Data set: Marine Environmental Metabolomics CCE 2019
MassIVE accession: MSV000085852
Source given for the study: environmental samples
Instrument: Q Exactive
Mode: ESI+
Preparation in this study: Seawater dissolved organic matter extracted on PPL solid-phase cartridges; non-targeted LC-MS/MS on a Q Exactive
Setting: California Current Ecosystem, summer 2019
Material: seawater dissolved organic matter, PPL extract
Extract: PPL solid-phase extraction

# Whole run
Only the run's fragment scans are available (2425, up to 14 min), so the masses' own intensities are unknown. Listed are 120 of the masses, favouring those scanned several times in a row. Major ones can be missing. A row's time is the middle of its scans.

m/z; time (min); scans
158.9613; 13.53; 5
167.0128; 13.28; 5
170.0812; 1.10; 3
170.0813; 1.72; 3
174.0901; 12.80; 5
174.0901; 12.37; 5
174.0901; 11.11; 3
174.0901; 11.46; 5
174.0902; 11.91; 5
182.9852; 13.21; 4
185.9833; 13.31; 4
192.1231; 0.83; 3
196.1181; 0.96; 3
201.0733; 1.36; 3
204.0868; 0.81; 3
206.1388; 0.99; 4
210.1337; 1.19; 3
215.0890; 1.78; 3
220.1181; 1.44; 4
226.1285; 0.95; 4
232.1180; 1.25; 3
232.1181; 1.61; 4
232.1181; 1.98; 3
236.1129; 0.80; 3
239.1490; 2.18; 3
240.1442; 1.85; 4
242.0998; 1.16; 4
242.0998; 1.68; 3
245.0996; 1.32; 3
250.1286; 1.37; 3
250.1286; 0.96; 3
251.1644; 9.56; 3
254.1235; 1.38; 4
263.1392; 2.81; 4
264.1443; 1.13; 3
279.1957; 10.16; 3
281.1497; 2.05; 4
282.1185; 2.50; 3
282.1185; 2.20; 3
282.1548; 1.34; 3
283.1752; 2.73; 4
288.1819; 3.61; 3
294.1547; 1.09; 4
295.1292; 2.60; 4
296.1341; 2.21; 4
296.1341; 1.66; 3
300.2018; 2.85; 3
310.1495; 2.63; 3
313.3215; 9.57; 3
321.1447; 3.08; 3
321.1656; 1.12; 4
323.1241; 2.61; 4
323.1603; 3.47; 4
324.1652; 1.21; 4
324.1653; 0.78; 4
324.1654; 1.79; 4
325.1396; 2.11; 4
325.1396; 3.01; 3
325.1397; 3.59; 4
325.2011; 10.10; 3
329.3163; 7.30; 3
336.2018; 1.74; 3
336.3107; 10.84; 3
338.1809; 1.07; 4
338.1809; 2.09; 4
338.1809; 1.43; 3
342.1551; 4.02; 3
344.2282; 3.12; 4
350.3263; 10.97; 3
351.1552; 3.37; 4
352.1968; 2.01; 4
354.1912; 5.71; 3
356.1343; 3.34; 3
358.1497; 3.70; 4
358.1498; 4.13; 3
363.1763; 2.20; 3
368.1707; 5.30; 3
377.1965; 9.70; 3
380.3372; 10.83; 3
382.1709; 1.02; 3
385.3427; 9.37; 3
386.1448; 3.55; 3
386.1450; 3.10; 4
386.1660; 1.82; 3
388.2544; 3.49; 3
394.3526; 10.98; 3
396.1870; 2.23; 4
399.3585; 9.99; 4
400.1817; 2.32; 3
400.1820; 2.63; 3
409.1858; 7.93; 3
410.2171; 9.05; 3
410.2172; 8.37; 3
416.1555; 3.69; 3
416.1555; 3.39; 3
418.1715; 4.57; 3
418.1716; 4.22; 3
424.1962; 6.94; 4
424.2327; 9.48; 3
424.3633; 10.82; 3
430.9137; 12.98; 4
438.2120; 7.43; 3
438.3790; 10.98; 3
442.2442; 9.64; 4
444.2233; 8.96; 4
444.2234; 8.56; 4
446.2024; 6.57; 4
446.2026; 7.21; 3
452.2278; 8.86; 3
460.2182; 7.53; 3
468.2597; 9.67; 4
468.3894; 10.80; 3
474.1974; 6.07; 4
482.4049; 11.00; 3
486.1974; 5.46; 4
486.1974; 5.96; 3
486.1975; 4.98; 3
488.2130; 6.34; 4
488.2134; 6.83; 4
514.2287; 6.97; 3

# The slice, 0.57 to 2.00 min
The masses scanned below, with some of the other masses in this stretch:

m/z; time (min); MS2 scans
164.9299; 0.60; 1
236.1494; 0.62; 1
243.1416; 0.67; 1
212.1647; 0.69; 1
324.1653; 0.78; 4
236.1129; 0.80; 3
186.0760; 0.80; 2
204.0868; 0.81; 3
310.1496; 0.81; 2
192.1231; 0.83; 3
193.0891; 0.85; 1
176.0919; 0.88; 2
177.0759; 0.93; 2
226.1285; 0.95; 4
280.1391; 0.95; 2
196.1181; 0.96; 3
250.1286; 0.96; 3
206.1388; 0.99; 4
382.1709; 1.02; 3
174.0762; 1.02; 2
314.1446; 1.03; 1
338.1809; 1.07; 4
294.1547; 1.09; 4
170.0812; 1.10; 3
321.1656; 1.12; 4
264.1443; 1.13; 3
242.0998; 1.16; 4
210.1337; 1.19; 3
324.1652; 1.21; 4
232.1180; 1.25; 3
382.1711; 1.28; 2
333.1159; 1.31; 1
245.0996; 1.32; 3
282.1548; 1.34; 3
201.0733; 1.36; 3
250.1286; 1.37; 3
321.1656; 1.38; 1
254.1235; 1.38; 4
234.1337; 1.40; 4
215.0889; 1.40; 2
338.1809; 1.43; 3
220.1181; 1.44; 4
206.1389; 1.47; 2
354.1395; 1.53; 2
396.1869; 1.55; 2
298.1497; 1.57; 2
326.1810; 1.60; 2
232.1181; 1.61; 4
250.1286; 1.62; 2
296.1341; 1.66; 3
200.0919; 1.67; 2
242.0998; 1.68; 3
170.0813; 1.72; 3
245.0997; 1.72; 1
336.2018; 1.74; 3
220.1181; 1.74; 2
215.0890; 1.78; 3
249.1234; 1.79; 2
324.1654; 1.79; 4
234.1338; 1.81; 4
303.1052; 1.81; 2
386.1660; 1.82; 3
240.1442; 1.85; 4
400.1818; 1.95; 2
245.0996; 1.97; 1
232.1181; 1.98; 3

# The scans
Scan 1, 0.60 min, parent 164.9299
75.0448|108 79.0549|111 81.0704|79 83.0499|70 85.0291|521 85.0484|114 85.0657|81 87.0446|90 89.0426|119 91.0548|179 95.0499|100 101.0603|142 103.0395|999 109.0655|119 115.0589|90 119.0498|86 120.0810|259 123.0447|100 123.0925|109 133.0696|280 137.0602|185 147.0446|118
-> No formula scored well. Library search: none.

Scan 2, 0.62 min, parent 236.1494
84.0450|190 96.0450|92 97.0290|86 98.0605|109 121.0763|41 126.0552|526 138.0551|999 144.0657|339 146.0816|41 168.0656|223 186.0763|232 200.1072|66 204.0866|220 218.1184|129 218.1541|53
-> No formula scored well. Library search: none.

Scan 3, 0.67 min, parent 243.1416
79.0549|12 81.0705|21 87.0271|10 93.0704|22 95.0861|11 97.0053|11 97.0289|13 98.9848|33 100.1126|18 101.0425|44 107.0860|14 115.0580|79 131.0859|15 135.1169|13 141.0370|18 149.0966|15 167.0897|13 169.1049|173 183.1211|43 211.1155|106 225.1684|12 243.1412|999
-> Losses from the precursor: CH4O to 211.1155, C2H4O2 to 183.1211. By mass alone: 135.1169 C10H15+, 107.0860 C8H11+, 97.0289 C5H5O2+, 93.0704 C7H9+, 81.0705 C6H9+. No formula scored well. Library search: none.

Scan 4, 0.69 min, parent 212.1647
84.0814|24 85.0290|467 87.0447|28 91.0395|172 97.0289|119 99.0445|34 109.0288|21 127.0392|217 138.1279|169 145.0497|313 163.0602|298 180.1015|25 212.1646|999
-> By mass alone: 138.1279 C9H16N+, 99.0445 C5H7O2+, 97.0289 C5H5O2+, 87.0447 C4H7O2+, 85.0290 C4H5O2+. No formula scored well. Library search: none.

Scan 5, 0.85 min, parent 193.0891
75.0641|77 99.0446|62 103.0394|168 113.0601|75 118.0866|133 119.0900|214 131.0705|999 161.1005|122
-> Losses from the precursor: C2H2O3 to 119.0900. Likely formula C8H17O3S ([M]+, ion C8H17O3S+).
Ranked candidates for C8H17O3S [M]+:
COC(=O)CC(O)CC[S+](C)C (in silico): 0.14
none of these: 0.86

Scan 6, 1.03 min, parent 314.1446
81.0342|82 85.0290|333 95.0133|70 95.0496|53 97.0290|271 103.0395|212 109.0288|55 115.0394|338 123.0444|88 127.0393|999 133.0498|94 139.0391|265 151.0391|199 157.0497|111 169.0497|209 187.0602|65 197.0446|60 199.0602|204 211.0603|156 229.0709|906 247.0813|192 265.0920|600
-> [M+NH4]+ of C11H20O9; a weak lead is COC(=O)C1(OC)CC(O)C(O)C(C(O)C(O)CO)O1 or something close to it. Likely class: Organooxygen compounds.
Ranked candidates for C11H20O9 [M+NH4]+:
COC(=O)C1(OC)CC(O)C(O)C(C(O)C(O)CO)O1: 0.20
none of these: 0.80

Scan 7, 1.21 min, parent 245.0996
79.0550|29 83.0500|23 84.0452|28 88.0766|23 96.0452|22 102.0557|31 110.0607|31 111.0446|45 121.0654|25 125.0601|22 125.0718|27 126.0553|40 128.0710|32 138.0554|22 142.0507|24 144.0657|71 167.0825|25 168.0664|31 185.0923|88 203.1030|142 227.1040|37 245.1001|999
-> Composition C9H18NaO6+; not identified further. This ion alone may not settle the call.

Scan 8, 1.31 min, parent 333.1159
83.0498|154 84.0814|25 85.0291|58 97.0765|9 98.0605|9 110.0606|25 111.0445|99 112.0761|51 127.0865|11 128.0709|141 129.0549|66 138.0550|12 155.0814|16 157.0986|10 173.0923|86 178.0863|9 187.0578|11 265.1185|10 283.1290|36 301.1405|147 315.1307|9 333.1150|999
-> By mass alone: 173.0923 C7H13N2O3+, 129.0549 C6H9O3+, 128.0709 C6H10NO2+, 111.0445 C6H7O2+, 83.0498 C5H7O+. No formula scored well. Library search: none.

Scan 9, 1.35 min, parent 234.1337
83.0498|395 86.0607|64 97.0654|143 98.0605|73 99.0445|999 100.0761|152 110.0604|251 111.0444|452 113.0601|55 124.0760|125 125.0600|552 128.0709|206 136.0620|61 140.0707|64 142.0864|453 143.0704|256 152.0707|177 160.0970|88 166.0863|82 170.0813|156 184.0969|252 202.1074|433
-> Losses from the precursor: CH4O to 202.1074, C3H9NO2 to 143.0704. [M+H]+ of C10H19NO5; a weak lead is N-(4-hydroxy-2,5-dimethoxy-6-methyloxan-3-yl)acetamide, COC1OC(C)C(OC)C(O)C1NC(C)=O or something close to it. Likely class: Organooxygen compounds.

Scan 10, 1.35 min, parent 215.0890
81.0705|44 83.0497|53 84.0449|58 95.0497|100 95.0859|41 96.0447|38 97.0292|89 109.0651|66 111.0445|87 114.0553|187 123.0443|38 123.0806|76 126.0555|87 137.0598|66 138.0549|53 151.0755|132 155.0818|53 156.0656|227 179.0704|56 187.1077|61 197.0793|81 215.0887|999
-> Losses from the precursor: H2O to 197.0793. Ion formula probably C8H16NaO5+. This scan alone may not settle the call.

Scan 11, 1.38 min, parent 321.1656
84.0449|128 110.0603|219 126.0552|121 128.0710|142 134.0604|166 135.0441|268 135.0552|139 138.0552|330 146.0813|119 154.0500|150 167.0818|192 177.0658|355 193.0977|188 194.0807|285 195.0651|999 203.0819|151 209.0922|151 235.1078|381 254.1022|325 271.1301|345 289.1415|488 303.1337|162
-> Losses from the precursor: CH4O to 289.1415. Likely formula C13H24N2O7 ([M+H]+, ion C13H25N2O7+).

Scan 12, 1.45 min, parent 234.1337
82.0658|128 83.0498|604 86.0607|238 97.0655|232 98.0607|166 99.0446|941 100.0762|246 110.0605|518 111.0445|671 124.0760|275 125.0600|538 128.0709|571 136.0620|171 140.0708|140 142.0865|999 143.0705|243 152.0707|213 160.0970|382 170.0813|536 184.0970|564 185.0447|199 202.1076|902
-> Losses from the precursor: CH4O to 202.1076, C3H9NO2 to 143.0705. [M+H]+ of C10H19NO5; a weak lead is N-(4-hydroxy-2,5-dimethoxy-6-methyloxan-3-yl)acetamide, COC1OC(C)C(OC)C(O)C1NC(C)=O or something close to it. Likely class: Organooxygen compounds.

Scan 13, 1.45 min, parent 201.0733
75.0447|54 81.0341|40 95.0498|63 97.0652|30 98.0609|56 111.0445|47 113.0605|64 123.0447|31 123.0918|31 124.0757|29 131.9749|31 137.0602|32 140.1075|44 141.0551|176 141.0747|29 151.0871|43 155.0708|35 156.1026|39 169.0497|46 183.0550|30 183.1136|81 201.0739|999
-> Ion formula probably C7H14NaO5+. This scan alone may not settle the call.

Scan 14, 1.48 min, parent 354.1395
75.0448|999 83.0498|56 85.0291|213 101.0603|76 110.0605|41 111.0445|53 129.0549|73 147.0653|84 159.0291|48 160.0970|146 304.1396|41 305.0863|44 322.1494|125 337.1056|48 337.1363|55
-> [M+NH4]+ of C13H20O10; a weak lead is COC1OC(C)C(O)C(O)C1OC1OC(C(=O)O)=CC(O)C1O or something close to it.

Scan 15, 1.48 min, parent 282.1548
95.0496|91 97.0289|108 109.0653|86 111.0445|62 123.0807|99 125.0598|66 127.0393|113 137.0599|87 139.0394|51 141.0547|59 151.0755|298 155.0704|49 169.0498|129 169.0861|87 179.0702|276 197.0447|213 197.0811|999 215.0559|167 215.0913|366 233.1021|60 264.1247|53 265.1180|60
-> Ion formula probably C11H24NO7+.

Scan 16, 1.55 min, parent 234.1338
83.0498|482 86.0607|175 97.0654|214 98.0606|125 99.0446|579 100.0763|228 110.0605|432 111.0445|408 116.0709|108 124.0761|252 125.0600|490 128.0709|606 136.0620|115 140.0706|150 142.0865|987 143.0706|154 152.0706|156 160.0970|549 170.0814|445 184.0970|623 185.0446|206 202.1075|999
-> Losses from the precursor: CH4O to 202.1075, C3H9NO2 to 143.0706. [M+H]+ of C10H19NO5; a weak lead is N-(4-hydroxy-2,5-dimethoxy-6-methyloxan-3-yl)acetamide, COC1OC(C)C(OC)C(O)C1NC(C)=O or something close to it. Likely class: Organooxygen compounds.

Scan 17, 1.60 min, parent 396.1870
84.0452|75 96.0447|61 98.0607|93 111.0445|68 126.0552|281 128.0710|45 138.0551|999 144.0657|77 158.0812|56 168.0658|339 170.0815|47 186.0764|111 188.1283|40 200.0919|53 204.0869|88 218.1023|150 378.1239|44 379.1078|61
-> [M+H]+ of C16H29NO10; a weak lead is COC1OC(C)C(OC2OC(CO)C(O)C(OC)C2NC(C)=O)C(O)C1O or something close to it. Likely class: Organooxygen compounds.

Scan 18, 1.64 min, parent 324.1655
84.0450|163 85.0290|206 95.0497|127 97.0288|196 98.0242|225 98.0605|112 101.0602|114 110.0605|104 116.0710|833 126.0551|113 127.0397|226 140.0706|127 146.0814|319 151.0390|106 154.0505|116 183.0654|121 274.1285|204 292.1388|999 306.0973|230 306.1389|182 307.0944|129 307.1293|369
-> By mass alone: 146.0814 C6H12NO3+, 127.0397 C6H7O3+, 116.0710 C5H10NO2+, 98.0242 C4H4NO2+, 85.0290 C4H5O2+. No formula scored well. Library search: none.

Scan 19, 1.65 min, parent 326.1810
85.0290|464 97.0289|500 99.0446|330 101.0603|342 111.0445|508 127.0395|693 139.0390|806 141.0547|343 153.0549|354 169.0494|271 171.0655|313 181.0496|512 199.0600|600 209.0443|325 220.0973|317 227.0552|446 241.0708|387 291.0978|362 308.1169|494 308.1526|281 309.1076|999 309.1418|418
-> Ion formula probably C13H28NO8+. This ion alone may not settle the call.

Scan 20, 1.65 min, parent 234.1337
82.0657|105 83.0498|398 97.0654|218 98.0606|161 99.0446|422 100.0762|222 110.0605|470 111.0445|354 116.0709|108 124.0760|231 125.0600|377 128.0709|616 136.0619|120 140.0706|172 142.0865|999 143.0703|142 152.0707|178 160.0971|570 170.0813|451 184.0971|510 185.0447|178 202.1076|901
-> Losses from the precursor: CH4O to 202.1076, C3H9NO2 to 143.0703. [M+H]+ of C10H19NO5; a weak lead is N-(4-hydroxy-2,5-dimethoxy-6-methyloxan-3-yl)acetamide, COC1OC(C)C(OC)C(O)C1NC(C)=O or something close to it. Likely class: Organooxygen compounds.

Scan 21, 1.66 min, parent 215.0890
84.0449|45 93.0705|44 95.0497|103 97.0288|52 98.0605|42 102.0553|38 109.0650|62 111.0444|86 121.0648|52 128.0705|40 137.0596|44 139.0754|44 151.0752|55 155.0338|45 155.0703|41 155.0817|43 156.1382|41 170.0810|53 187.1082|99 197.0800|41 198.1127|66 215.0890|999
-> Losses from the precursor: H2O to 197.0800. Ion formula probably C8H16NaO5+.

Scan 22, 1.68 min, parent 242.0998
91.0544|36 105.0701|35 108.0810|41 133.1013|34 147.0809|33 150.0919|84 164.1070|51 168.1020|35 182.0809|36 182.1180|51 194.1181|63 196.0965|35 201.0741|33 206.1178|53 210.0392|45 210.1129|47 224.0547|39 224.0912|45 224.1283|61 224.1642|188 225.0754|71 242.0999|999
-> Losses from the precursor: H2O to 224.0912. Composition C9H17NNaO5+; not identified further. This ion alone may not settle the call.

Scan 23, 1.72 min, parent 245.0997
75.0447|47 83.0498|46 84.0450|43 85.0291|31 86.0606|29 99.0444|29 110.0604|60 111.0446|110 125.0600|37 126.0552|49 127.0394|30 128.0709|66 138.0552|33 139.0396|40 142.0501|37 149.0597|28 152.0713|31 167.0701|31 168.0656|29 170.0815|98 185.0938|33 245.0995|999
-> Ion formula probably C9H18NaO6+.

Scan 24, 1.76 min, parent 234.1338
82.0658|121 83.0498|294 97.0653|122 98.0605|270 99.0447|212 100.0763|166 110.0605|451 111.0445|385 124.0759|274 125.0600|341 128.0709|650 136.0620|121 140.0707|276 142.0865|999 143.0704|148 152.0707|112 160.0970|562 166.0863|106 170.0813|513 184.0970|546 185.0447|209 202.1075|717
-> Losses from the precursor: CH4O to 202.1075, C3H9NO2 to 143.0704. [M+H]+ of C10H19NO5; a weak lead is N-(4-hydroxy-2,5-dimethoxy-6-methyloxan-3-yl)acetamide, COC1OC(C)C(OC)C(O)C1NC(C)=O or something close to it. Likely class: Organooxygen compounds.

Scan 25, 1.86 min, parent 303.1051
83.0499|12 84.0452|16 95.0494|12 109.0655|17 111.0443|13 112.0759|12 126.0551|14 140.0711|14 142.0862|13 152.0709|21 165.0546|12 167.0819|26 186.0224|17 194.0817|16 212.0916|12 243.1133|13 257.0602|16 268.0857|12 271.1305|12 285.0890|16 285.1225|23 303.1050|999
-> Ion formula probably C11H20NaO8+. This ion alone may not settle the call.

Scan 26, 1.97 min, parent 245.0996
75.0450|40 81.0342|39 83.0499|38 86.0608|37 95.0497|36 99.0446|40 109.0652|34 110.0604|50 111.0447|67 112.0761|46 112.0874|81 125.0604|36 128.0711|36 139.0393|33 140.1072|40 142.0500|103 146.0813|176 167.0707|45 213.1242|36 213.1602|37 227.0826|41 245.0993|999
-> By mass alone: 140.1072 C8H14NO+, 112.0874 C5H10N3+, 112.0761 C6H10NO+, 110.0604 C6H8NO+, 81.0342 C5H5O+. No formula scored well. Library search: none.

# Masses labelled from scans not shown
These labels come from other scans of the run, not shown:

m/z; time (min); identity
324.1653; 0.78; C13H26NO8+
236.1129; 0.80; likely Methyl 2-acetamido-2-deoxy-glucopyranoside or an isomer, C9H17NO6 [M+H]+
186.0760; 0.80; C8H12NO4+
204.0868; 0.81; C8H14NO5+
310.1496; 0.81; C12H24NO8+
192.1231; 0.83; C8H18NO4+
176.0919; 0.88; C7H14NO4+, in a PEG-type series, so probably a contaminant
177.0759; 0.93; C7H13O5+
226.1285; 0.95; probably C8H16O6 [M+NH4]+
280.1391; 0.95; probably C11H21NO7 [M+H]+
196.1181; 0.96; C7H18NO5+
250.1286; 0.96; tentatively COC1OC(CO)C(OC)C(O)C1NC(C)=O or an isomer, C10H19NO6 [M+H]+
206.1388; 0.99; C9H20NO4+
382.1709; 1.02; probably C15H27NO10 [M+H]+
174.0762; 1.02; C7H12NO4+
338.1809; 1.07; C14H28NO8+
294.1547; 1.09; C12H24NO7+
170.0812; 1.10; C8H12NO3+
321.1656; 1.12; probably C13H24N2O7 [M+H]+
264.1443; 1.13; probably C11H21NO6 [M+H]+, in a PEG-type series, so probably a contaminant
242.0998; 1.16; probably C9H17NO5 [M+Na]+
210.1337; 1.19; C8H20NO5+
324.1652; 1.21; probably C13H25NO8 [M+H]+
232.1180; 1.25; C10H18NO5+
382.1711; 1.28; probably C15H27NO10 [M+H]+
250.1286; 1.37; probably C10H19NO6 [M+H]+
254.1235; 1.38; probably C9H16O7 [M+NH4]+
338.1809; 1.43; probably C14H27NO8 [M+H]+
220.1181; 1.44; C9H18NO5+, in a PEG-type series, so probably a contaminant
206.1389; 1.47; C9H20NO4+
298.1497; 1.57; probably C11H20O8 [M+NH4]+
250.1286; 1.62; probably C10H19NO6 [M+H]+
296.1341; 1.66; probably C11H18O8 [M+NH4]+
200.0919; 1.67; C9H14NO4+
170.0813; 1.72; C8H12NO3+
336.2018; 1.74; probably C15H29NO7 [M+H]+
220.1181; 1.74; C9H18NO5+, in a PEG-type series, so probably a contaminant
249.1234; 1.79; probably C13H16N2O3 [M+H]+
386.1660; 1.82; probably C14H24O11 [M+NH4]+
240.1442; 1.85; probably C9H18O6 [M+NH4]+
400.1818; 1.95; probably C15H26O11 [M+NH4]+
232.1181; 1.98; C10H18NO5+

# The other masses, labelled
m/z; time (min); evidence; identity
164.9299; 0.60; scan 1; no label
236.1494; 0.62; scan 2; no label
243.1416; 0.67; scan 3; no label
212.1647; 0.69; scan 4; no label
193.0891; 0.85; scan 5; probably C8H17O3S [M]+
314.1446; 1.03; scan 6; tentatively COC(=O)C1(OC)CC(O)C(O)C(C(O)C(O)CO)O1 or an isomer, C11H20O9 [M+NH4]+
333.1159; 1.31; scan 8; no label
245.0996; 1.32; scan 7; probably C9H18NaO6+
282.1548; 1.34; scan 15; tentatively C11H24NO7+
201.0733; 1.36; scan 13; tentatively C7H14NaO5+
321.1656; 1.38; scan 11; probably C13H24N2O7 [M+H]+
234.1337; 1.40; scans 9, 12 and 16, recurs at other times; tentatively N-(4-hydroxy-2,5-dimethoxy-6-methyloxan-3-yl)acetamide or an isomer, C10H19NO5 [M+H]+ (perhaps background, or a peak's tail)
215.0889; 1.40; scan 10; tentatively C8H16NaO5+
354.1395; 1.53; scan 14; tentatively COC1OC(C)C(O)C(O)C1OC1OC(C(=O)O)=CC(O)C1O or an isomer, C13H20O10 [M+NH4]+
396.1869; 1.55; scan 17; tentatively COC1OC(C)C(OC2OC(CO)C(O)C(OC)C2NC(C)=O)C(O)C1O or an isomer, C16H29NO10 [M+H]+
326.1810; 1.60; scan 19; tentatively C13H28NO8+
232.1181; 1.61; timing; probably [M+H-H2O]+ of the molecule that gives 250.1286 (C10H19NO6)
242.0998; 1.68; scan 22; probably C9H17NNaO5+
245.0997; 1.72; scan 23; tentatively C9H18NaO6+
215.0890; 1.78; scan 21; tentatively C8H16NaO5+
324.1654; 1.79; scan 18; no label
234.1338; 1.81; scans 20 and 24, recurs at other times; tentatively N-(4-hydroxy-2,5-dimethoxy-6-methyloxan-3-yl)acetamide or an isomer, C10H19NO5 [M+H]+ (perhaps background, or a peak's tail)
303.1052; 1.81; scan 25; tentatively C11H20NaO8+
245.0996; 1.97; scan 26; no label

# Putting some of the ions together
- At 1.62 min, 2 masses probably come from one molecule, C10H19NO6: 250.1286 [M+H]+ and 232.1181 [M+H-H2O]+.